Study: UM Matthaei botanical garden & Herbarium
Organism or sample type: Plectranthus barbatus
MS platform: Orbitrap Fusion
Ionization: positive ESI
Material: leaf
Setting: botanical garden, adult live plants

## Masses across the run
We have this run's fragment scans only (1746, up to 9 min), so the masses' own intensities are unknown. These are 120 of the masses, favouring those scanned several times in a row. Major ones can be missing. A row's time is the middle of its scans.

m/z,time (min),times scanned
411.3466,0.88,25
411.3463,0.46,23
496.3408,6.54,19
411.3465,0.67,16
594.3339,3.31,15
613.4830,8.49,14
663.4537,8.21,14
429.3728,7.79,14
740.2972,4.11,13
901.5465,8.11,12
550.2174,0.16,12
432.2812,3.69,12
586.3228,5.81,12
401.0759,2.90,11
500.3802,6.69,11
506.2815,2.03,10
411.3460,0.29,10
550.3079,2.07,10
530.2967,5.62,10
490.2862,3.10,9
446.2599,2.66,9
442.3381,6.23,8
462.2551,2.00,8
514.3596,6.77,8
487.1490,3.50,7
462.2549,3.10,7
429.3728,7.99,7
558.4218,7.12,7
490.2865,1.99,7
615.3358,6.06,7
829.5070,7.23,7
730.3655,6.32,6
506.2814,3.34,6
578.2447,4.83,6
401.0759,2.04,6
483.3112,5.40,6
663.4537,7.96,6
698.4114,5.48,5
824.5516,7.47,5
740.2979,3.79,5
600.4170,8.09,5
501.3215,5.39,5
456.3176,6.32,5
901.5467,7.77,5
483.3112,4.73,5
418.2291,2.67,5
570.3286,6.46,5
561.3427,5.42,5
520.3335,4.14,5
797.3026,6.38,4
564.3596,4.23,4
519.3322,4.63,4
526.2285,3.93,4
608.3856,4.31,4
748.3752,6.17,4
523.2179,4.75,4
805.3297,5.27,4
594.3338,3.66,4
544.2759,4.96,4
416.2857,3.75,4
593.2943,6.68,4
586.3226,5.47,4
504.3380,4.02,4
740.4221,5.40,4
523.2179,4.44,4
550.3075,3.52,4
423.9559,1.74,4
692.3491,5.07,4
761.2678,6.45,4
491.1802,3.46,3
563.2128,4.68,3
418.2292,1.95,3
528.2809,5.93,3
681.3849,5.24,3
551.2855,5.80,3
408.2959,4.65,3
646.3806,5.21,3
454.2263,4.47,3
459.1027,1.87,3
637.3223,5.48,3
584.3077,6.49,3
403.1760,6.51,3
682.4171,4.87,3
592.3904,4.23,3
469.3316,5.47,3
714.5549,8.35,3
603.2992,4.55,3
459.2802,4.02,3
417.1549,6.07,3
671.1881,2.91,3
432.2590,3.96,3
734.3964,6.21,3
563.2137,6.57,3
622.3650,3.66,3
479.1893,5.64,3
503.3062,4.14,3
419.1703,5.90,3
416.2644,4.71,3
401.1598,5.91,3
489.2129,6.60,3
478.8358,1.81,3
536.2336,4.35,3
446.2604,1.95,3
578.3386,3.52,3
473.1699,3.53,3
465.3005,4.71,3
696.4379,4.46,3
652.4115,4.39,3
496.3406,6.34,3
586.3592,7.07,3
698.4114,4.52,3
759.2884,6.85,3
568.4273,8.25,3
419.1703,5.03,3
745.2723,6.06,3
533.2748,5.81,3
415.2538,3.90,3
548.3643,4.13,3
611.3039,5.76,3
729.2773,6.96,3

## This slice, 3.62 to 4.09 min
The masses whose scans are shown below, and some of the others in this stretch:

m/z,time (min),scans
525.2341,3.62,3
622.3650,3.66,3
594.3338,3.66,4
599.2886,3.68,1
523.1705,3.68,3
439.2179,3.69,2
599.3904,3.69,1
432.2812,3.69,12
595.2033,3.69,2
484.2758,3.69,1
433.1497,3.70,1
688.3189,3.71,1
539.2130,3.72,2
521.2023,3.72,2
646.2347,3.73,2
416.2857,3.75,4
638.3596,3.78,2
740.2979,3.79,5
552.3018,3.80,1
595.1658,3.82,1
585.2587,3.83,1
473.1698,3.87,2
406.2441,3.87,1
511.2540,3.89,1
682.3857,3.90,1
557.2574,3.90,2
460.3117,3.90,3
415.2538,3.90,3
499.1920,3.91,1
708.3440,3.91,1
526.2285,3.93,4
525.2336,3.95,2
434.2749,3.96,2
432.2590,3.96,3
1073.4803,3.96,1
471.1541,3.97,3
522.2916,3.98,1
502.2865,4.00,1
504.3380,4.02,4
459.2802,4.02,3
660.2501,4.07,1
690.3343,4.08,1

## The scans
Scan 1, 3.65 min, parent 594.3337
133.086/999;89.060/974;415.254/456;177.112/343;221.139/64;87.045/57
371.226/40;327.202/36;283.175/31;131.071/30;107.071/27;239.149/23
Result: Ion C24H52NO15+, likely [M+NH4]+ of C24H48O15; structure open. Class: Organooxygen compounds.
Candidates for C24H48O15 [M+NH4]+, with the chance of each:
  OCCOCCOCCOCCOCCOCCOCCOCCOCCOC1OC(CO)C(O)C(O)C1O (in silico) 21%
  other 79%
Peak assignments:
  87.045 = C4H7O2+
  89.060 = C4H9O2+
  133.086 = C6H13O3+
  177.112 = C8H17O4+
  221.139 = C10H21O5+
  415.254 = C18H39O10+

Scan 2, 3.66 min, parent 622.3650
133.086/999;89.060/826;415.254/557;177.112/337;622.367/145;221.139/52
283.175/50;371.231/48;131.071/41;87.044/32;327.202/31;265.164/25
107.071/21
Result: Ion C26H56NO15+, likely [M+NH4]+ of C26H52O15; structure open.
Candidates for C26H52O15 [M+NH4]+, with the chance of each:
  CC1OC(OCCOCCOCCOCCOCCOCCOCCOCCOCCOCCO)C(O)C(O)C1O (in silico) 10%
  OCCOCCOCCOCCOCCOCCOCCOCCOCCOCCOC1CC(O)C(O)C(CO)O1 (in silico) 3%
  other 87%
Peak assignments:
  89.060 = C4H9O2+
  131.071 = C6H11O3+
  133.086 = C6H13O3+
  177.112 = C8H17O4+
  221.139 = C10H21O5+
  283.175 = C12H27O7+
  415.254 = C18H39O10+
  622.367 = C26H56NO15+ precursor

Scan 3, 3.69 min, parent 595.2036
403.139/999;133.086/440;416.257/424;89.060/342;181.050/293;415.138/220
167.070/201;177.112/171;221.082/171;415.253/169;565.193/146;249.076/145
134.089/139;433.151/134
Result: Ion formula probably C28H35O14+.
Peak assignments:
  89.060 = C4H9O2+
  133.086 = C6H13O3+
  167.070 = C9H11O3+
  177.112 = C8H17O4+
  181.050 = C9H9O4+
  221.082 = C12H13O4+
  249.076 = C13H13O5+
  403.139 = C21H23O8+
  415.138 = C22H23O8+
  433.151 = C22H25O9+
  565.193 = C27H33O13+ loss of CH2O

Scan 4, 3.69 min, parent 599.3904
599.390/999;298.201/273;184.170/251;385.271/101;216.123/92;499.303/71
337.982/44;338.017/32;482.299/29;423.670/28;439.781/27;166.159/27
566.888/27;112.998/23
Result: Tentative formulas, best first: C31H55N2O9+, score 0.57. Assuming C31H55N2O9+: peaks explained: 499.303 C25H43N2O8+, 385.271 C20H37N2O5+, 298.201 C16H28NO4+, 216.123 C10H18NO4+, 184.170 C11H22NO+, 166.159 C11H20N+, 112.998 C3HN2O3+. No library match.

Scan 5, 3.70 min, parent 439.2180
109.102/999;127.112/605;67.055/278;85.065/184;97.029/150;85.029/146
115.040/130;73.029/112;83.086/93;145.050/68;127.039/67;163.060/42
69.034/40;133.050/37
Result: Ion C19H35O11+, likely [M+H]+ of C19H34O11; structure open.
Peak assignments:
  67.055 = C5H7+
  73.029 = C3H5O2+
  83.086 = C6H11+
  85.029 = C4H5O2+
  85.065 = C5H9O+
  97.029 = C5H5O2+
  109.102 = C8H13+
  115.040 = C5H7O3+
  127.039 = C6H7O3+
  127.112 = C8H15O+
  145.050 = C6H9O4+
  163.060 = C6H11O5+

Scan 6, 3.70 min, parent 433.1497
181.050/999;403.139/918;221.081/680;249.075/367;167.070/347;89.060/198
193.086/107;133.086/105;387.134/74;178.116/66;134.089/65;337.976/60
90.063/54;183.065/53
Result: Ion C22H25O9+, likely [M+H]+ of C22H24O9; structure open.
Candidates for C22H24O9 [M+H]+, with the chance of each:
  C=C(C(=O)c1cc(OC)c(O)c(OC)c1)C(CO)C(=O)c1cc(OC)c(O)c(OC)c1 18%
  COc1cc(C2OC(=O)C3C(c4cc(OC)c(O)c(OC)c4)OCC23)cc(OC)c1O (in silico) 9%
  other 73%
Peak assignments:
  89.060 = C4H9O2+
  133.086 = C6H13O3+
  167.070 = C9H11O3+
  181.050 = C9H9O4+
  183.065 = C9H11O4+
  193.086 = C11H13O3+
  221.081 = C12H13O4+
  249.075 = C13H13O5+
  403.139 = C21H23O8+ loss of CH2O

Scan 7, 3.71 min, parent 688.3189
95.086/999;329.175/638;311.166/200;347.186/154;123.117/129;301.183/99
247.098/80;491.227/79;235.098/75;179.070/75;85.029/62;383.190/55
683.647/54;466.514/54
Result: Ion formula probably C32H50NO15+.
Candidates for C32H46O15 [M+NH4]+, with the chance of each:
  CC1(C)CCCC2(C)c3c(c(OC4OC(CO)C(O)C(O)C4O)c(CO)c4c3C(OC3OC(CO)C(O)C(O)C3O)OC4=O)CCC12 11%
  other 89%
Peak assignments:
  85.029 = C4H5O2+
  95.086 = C7H11+
  123.117 = C9H15+
  179.070 = C10H11O3+
  247.098 = C14H15O4+
  311.166 = C20H23O3+
  329.175 = C20H25O4+
  347.186 = C20H27O5+
  491.227 = C26H35O9+

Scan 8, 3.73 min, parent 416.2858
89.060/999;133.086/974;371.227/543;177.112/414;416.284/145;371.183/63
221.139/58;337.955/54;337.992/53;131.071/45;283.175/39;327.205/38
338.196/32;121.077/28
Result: Ion C18H42NO9+, likely [M+NH4]+ of C18H38O9; structure open.
Candidates for C18H38O9 [M+NH4]+, with the chance of each:
  3,6,9,12,15,18,21,24-octaoxahexacosan-1-ol, CCOCCOCCOCCOCCOCCOCCOCCOCCO 41%
  other 59%
Peak assignments:
  89.060 = C4H9O2+
  131.071 = C6H11O3+
  133.086 = C6H13O3+
  177.112 = C8H17O4+
  221.139 = C10H21O5+
  371.227 = C16H35O9+ loss of C2H7N
  416.284 = C18H42NO9+ precursor

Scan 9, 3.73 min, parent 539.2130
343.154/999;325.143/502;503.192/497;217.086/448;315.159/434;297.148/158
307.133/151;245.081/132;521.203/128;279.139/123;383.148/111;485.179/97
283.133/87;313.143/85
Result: The ion is C26H35O12+.
Peak assignments:
  217.086 = C13H13O3+
  245.081 = C14H13O4+
  279.139 = C19H19O2+
  283.133 = C18H19O3+
  297.148 = C19H21O3+
  313.143 = C19H21O4+
  315.159 = C19H23O4+
  325.143 = C20H21O4+
  343.154 = C20H23O5+
  503.192 = C26H31O10+ loss of 2 H2O
  521.203 = C26H33O11+ loss of H2O

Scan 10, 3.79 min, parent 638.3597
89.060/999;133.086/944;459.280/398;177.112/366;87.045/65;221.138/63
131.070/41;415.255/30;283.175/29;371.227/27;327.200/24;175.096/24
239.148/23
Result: Ion C26H56NO16+, likely [M+NH4]+ of C26H52O16; structure open.
Candidates for C26H52O16 [M+NH4]+, with the chance of each:
  OCCOCCOCCOCCOCCOCCOCCOCCOCCOCCOC1OC(CO)C(O)C(O)C1O (in silico) 18%
  OCCOCCOCCOCCOCCOCCOCCOCCOCCOCCOCC1OC(O)C(O)C(O)C1O 4%
  other 78%
Peak assignments:
  87.045 = C4H7O2+
  89.060 = C4H9O2+
  131.070 = C6H11O3+
  133.086 = C6H13O3+
  177.112 = C8H17O4+
  221.138 = C10H21O5+
  459.280 = C20H43O11+

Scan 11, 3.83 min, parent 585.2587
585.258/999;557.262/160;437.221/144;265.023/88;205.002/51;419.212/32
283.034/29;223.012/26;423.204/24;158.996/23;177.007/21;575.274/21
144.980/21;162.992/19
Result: Ion formula probably C24H42NO15+. The selected precursor is its M+1 isotope peak.

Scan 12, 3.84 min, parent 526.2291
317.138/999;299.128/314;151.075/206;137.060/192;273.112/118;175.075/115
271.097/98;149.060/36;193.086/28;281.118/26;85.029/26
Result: Tentatively 4,7'-Epoxy-3'-methoxy-4',5,9,9'-lignanetetrol 9'-glucoside, COc1cc(C2Oc3c(O)cc(CCCO)cc3C2COC2OC(CO)C(O)C(O)C2O)ccc1O or a related isomer (C25H32O11, [M+NH4]+). Class: 2-arylbenzofuran flavonoids.
Candidates for C25H32O11 [M+NH4]+, with the chance of each:
  4,7'-Epoxy-3'-methoxy-4',5,9,9'-lignanetetrol 9'-glucoside, COc1cc(C2Oc3c(O)cc(CCCO)cc3C2COC2OC(CO)C(O)C(O)C2O)ccc1O 28%
  Massonianoside D, COc1cc(C2Oc3c(O)cc(CCCO)cc3C2CO)ccc1OC1OC(CO)C(O)C(O)C1O 4%
  other 68%
Peak assignments:
  137.060 = C8H9O2+
  151.075 = C9H11O2+
  175.075 = C11H11O2+
  271.097 = C16H15O4+
  273.112 = C16H17O4+
  299.128 = C18H19O4+
  317.138 = C18H21O5+

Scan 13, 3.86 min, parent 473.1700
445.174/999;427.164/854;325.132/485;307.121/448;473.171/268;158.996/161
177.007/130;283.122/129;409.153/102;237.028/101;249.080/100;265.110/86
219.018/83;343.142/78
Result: Likely metal adduct ion.

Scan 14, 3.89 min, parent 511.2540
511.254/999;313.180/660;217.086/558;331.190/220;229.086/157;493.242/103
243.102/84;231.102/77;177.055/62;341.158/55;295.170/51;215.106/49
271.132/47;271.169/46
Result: Ion C26H39O10+, likely [M+H]+ of C26H38O10; structure open.
Peak assignments:
  177.055 = C10H9O3+
  215.106 = C14H15O2+
  217.086 = C13H13O3+
  229.086 = C14H13O3+
  231.102 = C14H15O3+
  243.102 = C15H15O3+
  271.132 = C17H19O3+
  271.169 = C18H23O2+
  313.180 = C20H25O3+
  331.190 = C20H27O4+
  493.242 = C26H37O9+ loss of H2O
  511.254 = C26H39O10+ precursor

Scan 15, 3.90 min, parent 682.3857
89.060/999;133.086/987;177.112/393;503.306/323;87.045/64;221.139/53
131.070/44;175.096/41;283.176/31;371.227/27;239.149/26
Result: Ion C28H60NO17+, likely [M+NH4]+ of C28H56O17; structure open.
Candidates for C28H56O17 [M+NH4]+, with the chance of each:
  OCCOCCOCCOCCOCCOCCOCCOCCOCCOCCOCCOC1OC(CO)C(O)C(O)C1O (in silico) 16%
  other 84%
Peak assignments:
  87.045 = C4H7O2+
  89.060 = C4H9O2+
  131.070 = C6H11O3+
  133.086 = C6H13O3+
  175.096 = C8H15O4+
  177.112 = C8H17O4+
  221.139 = C10H21O5+
  503.306 = C22H47O12+

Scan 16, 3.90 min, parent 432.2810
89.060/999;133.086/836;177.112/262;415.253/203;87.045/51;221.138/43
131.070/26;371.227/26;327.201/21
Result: [M+NH4]+ of C18H38O10, probably Nonaethylene glycol, OCCOCCOCCOCCOCCOCCOCCOCCOCCO.
Candidates for C18H38O10 [M+NH4]+, with the chance of each:
  Nonaethylene glycol, OCCOCCOCCOCCOCCOCCOCCOCCOCCO 88%
  other 12%
Peak assignments:
  87.045 = C4H7O2+
  89.060 = C4H9O2+ from *CCOCCO
  133.086 = C6H13O3+ from *CCOCCOCCO
  177.112 = C8H17O4+ from *CCOCCOCCOCCO
  221.138 = C10H21O5+ from *CCOCCOCCOCCOCCO
  415.253 = C18H39O10+ loss of NH3

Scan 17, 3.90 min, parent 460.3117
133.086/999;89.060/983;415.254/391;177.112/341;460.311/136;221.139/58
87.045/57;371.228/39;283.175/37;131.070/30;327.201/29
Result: Tentatively PEG-10EO, CCOCCOCCOCCOCCOCCOCCOCCOCCOCCO (C20H42O10, [M+NH4]+).
Candidates for C20H42O10 [M+NH4]+, with the chance of each:
  PEG-10EO, CCOCCOCCOCCOCCOCCOCCOCCOCCOCCO 55%
  other 45%
Peak assignments:
  87.045 = C4H7O2+
  89.060 = C4H9O2+
  133.086 = C6H13O3+
  177.112 = C8H17O4+
  221.139 = C10H21O5+
  415.254 = C18H39O10+ loss of C2H7N
  460.311 = C20H46NO10+ precursor

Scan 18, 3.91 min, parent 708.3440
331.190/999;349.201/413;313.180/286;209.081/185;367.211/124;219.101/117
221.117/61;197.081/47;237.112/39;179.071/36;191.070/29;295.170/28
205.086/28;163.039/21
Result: Ion C32H54NO16+, likely [M+NH4]+ of C32H50O16; structure open. Class: Prenol lipids.
Peak assignments:
  197.081 = C10H13O4+
  209.081 = C11H13O4+
  219.101 = C13H15O3+
  221.117 = C13H17O3+
  313.180 = C20H25O3+
  331.190 = C20H27O4+
  349.201 = C20H29O5+
  367.211 = C20H31O6+

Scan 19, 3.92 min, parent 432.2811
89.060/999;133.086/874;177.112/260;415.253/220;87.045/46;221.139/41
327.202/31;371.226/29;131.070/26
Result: [M+NH4]+ of C18H38O10, probably Nonaethylene glycol, OCCOCCOCCOCCOCCOCCOCCOCCOCCO. Class: Organooxygen compounds.
Candidates for C18H38O10 [M+NH4]+, with the chance of each:
  Nonaethylene glycol, OCCOCCOCCOCCOCCOCCOCCOCCOCCO 88%
  other 12%
Peak assignments:
  87.045 = C4H7O2+
  89.060 = C4H9O2+ from *CCOCCO
  133.086 = C6H13O3+ from *CCOCCOCCO
  177.112 = C8H17O4+ from *CCOCCOCCOCCO
  221.139 = C10H21O5+ from *CCOCCOCCOCCOCCO
  415.253 = C18H39O10+ loss of NH3

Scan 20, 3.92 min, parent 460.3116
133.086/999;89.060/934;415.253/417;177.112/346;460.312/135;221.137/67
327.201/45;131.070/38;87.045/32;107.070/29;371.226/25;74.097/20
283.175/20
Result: Tentatively PEG-10EO, CCOCCOCCOCCOCCOCCOCCOCCOCCOCCO (C20H42O10, [M+NH4]+).
Candidates for C20H42O10 [M+NH4]+, with the chance of each:
  PEG-10EO, CCOCCOCCOCCOCCOCCOCCOCCOCCOCCO 55%
  other 45%
Peak assignments:
  89.060 = C4H9O2+
  133.086 = C6H13O3+
  177.112 = C8H17O4+
  327.201 = C14H31O8+
  415.253 = C18H39O10+ loss of C2H7N
  460.312 = C20H46NO10+ precursor

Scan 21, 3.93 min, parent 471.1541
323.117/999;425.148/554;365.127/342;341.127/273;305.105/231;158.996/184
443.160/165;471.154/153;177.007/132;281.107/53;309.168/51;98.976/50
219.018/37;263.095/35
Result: Losses from the precursor: CO to 443.160, CH2O2 to 425.148. Tentative formulas, best first: C19H27N4O8S+, score 0.12. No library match.

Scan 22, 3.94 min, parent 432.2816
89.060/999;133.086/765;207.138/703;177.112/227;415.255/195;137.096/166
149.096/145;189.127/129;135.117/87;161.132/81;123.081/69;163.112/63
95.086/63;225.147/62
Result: [M+NH4]+ of C18H38O10, probably Nonaethylene glycol, OCCOCCOCCOCCOCCOCCOCCOCCOCCO.
Candidates for C18H38O10 [M+NH4]+, with the chance of each:
  Nonaethylene glycol, OCCOCCOCCOCCOCCOCCOCCOCCOCCO 81%
  other 19%
Peak assignments:
  89.060 = C4H9O2+ from *CCOCCO
  95.086 = C7H11+
  123.081 = C8H11O+
  133.086 = C6H13O3+ from *CCOCCOCCO
  135.117 = C10H15+
  137.096 = C9H13O+
  149.096 = C10H13O+
  161.132 = C12H17+
  163.112 = C11H15O+
  177.112 = C8H17O4+ from *CCOCCOCCOCCO
  189.127 = C13H17O+
  207.138 = C13H19O2+
  415.255 = C18H39O10+ loss of NH3

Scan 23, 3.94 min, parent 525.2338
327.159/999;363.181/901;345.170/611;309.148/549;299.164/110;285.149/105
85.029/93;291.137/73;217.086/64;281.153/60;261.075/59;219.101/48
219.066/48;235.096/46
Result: Ion C26H37O11+, likely [M+H]+ of C26H36O11; structure open.
Peak assignments:
  85.029 = C4H5O2+
  217.086 = C13H13O3+
  219.066 = C12H11O4+
  235.096 = C13H15O4+
  261.075 = C14H13O5+
  281.153 = C19H21O2+
  285.149 = C18H21O3+
  299.164 = C19H23O3+
  327.159 = C20H23O4+
  345.170 = C20H25O5+
  363.181 = C20H27O6+

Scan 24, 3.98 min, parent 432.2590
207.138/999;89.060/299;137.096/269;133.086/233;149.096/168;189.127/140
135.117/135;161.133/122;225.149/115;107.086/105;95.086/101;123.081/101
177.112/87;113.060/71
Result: Ion C21H38NO8+, likely [M+NH4]+ of C21H34O8; structure open.
Peak assignments:
  89.060 = C4H9O2+
  95.086 = C7H11+
  107.086 = C8H11+
  113.060 = C6H9O2+
  123.081 = C8H11O+
  133.086 = C6H13O3+
  135.117 = C10H15+
  137.096 = C9H13O+
  149.096 = C10H13O+
  161.133 = C12H17+
  177.112 = C8H17O4+
  189.127 = C13H17O+
  207.138 = C13H19O2+
  225.149 = C13H21O3+

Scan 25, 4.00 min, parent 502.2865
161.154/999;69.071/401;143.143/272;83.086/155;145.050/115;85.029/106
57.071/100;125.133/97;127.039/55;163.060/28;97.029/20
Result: Ion C21H44NO12+, likely [M+NH4]+ of C21H40O12; structure open. Class: Fatty Acyls.
Peak assignments:
  57.071 = C4H9+
  69.071 = C5H9+
  83.086 = C6H11+
  85.029 = C4H5O2+
  125.133 = C9H17+
  127.039 = C6H7O3+
  143.143 = C9H19O+
  145.050 = C6H9O4+
  161.154 = C9H21O2+

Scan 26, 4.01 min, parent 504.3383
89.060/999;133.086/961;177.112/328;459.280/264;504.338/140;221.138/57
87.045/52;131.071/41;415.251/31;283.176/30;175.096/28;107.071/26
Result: Tentatively CCOCCOCCOCCOCCOCCOCCOCCOCCOCCOCCO (C22H46O11, [M+NH4]+). Class: Organooxygen compounds.
Candidates for C22H46O11 [M+NH4]+, with the chance of each:
  CCOCCOCCOCCOCCOCCOCCOCCOCCOCCOCCO 64%
  OCCOCCOCCOCCOCCCCOCCOCCOCCOCCOCCO 3%
  other 33%
Peak assignments:
  87.045 = C4H7O2+
  89.060 = C4H9O2+
  131.071 = C6H11O3+
  133.086 = C6H13O3+
  177.112 = C8H17O4+
  221.138 = C10H21O5+
  459.280 = C20H43O11+ loss of C2H7N
  504.338 = C22H50NO11+ precursor

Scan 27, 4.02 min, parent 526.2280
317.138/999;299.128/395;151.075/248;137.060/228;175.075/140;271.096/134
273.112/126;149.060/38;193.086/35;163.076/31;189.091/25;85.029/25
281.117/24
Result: Tentatively 4,7'-Epoxy-3'-methoxy-4',5,9,9'-lignanetetrol 9'-glucoside, COc1cc(C2Oc3c(O)cc(CCCO)cc3C2COC2OC(CO)C(O)C(O)C2O)ccc1O or a related isomer (C25H32O11, [M+NH4]+). Class: 2-arylbenzofuran flavonoids.
Candidates for C25H32O11 [M+NH4]+, with the chance of each:
  4,7'-Epoxy-3'-methoxy-4',5,9,9'-lignanetetrol 9'-glucoside, COc1cc(C2Oc3c(O)cc(CCCO)cc3C2COC2OC(CO)C(O)C(O)C2O)ccc1O 28%
  Massonianoside D, COc1cc(C2Oc3c(O)cc(CCCO)cc3C2CO)ccc1OC1OC(CO)C(O)C(O)C1O 4%
  other 68%
Peak assignments:
  137.060 = C8H9O2+
  151.075 = C9H11O2+
  175.075 = C11H11O2+
  271.096 = C16H15O4+
  273.112 = C16H17O4+
  299.128 = C18H19O4+
  317.138 = C18H21O5+

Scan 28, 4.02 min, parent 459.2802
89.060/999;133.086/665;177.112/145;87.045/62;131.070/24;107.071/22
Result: The ion is C20H43O11+.
Peak assignments:
  87.045 = C4H7O2+
  89.060 = C4H9O2+
  133.086 = C6H13O3+
  177.112 = C8H17O4+

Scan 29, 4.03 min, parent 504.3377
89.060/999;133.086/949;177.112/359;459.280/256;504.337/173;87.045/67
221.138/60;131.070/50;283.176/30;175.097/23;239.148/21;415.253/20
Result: Tentatively CCOCCOCCOCCOCCOCCOCCOCCOCCOCCOCCO (C22H46O11, [M+NH4]+). Class: Organooxygen compounds.
Candidates for C22H46O11 [M+NH4]+, with the chance of each:
  CCOCCOCCOCCOCCOCCOCCOCCOCCOCCOCCO 64%
  OCCOCCOCCOCCOCCCCOCCOCCOCCOCCOCCO 3%
  other 33%
Peak assignments:
  87.045 = C4H7O2+
  89.060 = C4H9O2+
  131.070 = C6H11O3+
  133.086 = C6H13O3+
  177.112 = C8H17O4+
  221.138 = C10H21O5+
  459.280 = C20H43O11+ loss of C2H7N
  504.337 = C22H50NO11+ precursor

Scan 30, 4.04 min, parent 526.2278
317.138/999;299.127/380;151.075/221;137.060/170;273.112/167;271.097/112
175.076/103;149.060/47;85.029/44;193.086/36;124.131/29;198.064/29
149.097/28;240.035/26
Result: Tentatively 4,7'-Epoxy-3'-methoxy-4',5,9,9'-lignanetetrol 9'-glucoside, COc1cc(C2Oc3c(O)cc(CCCO)cc3C2COC2OC(CO)C(O)C(O)C2O)ccc1O or a related isomer (C25H32O11, [M+NH4]+).
Candidates for C25H32O11 [M+NH4]+, with the chance of each:
  4,7'-Epoxy-3'-methoxy-4',5,9,9'-lignanetetrol 9'-glucoside, COc1cc(C2Oc3c(O)cc(CCCO)cc3C2COC2OC(CO)C(O)C(O)C2O)ccc1O 28%
  Massonianoside D, COc1cc(C2Oc3c(O)cc(CCCO)cc3C2CO)ccc1OC1OC(CO)C(O)C(O)C1O 4%
  other 68%
Peak assignments:
  85.029 = C4H5O2+
  137.060 = C8H9O2+
  149.060 = C9H9O2+
  151.075 = C9H11O2+
  175.076 = C11H11O2+
  271.097 = C16H15O4+
  273.112 = C16H17O4+
  299.127 = C18H19O4+
  317.138 = C18H21O5+

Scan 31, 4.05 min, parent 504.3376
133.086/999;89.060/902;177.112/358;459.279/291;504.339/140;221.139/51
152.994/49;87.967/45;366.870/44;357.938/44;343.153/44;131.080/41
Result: Tentatively CCOCCOCCOCCOCCOCCOCCOCCOCCOCCOCCO (C22H46O11, [M+NH4]+).
Candidates for C22H46O11 [M+NH4]+, with the chance of each:
  CCOCCOCCOCCOCCOCCOCCOCCOCCOCCOCCO 63%
  OCCOCCOCCOCCOCCCCOCCOCCOCCOCCOCCO 3%
  other 34%
Peak assignments:
  89.060 = C4H9O2+
  133.086 = C6H13O3+
  177.112 = C8H17O4+
  221.139 = C10H21O5+
  504.339 = C22H50NO11+ precursor

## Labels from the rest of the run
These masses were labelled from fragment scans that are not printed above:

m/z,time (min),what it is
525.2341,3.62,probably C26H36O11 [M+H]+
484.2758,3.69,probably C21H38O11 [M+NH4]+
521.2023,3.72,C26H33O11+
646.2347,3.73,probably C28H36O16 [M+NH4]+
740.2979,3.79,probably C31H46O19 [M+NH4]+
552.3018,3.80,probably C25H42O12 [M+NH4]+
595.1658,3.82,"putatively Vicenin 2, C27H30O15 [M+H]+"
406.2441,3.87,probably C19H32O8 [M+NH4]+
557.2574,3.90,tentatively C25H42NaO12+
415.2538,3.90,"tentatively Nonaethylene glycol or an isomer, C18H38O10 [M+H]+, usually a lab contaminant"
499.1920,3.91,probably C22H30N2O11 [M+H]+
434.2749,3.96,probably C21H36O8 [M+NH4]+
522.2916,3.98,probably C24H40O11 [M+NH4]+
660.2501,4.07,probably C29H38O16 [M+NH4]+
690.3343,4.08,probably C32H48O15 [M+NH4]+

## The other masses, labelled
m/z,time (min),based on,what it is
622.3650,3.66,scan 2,probably C26H52O15 [M+NH4]+
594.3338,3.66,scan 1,"probably C24H48O15 [M+NH4]+, in a PEG-type series, so probably a contaminant"
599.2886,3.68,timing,"probably [M+Na]+ of the molecule that gives 594.3338 (C24H48O15), in a PEG-type series, so probably a contaminant"
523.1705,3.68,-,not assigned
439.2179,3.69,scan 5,probably C19H34O11 [M+H]+
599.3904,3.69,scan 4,not assigned
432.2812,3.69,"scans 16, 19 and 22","likely Nonaethylene glycol, C18H38O10 [M+NH4]+, usually a lab contaminant"
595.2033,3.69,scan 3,tentatively C28H35O14+
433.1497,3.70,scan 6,probably C22H24O9 [M+H]+
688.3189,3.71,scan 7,tentatively C32H50NO15+
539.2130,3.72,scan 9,C26H35O12+
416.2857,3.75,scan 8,"probably C18H38O9 [M+NH4]+, in a PEG-type series, so probably a contaminant"
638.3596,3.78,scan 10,"probably C26H52O16 [M+NH4]+, in a PEG-type series, so probably a contaminant"
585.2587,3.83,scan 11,perhaps an isotope peak of C24H42NO15+
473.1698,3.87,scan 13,probably a metal adduct ion
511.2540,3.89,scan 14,probably C26H38O10 [M+H]+
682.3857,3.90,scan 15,"probably C28H56O17 [M+NH4]+, in a PEG-type series, so probably a contaminant"
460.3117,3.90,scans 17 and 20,"tentatively PEG-10EO, C20H42O10 [M+NH4]+, usually a lab contaminant"
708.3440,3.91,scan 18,probably C32H50O16 [M+NH4]+
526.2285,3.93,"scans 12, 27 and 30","tentatively 4,7'-Epoxy-3'-methoxy-4',5,9,9'-lignanetetrol 9'-glucoside or an isomer, C25H32O11 [M+NH4]+"
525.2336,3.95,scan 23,probably C26H36O11 [M+H]+
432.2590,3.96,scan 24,probably C21H34O8 [M+NH4]+
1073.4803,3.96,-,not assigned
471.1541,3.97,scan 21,not assigned
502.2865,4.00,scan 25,probably C21H40O12 [M+NH4]+
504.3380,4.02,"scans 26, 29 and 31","tentatively CCOCCOCCOCCOCCOCCOCCOCCOCCOCCOCCO, C22H46O11 [M+NH4]+, usually a lab contaminant"
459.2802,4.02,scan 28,"C20H43O11+, in a PEG-type series, so probably a contaminant"

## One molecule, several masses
- At 3.66 min, 2 masses probably come from one molecule, C24H48O15, in a PEG-type series, so probably a contaminant: 594.3338 [M+NH4]+ and 599.2886 [M+Na]+.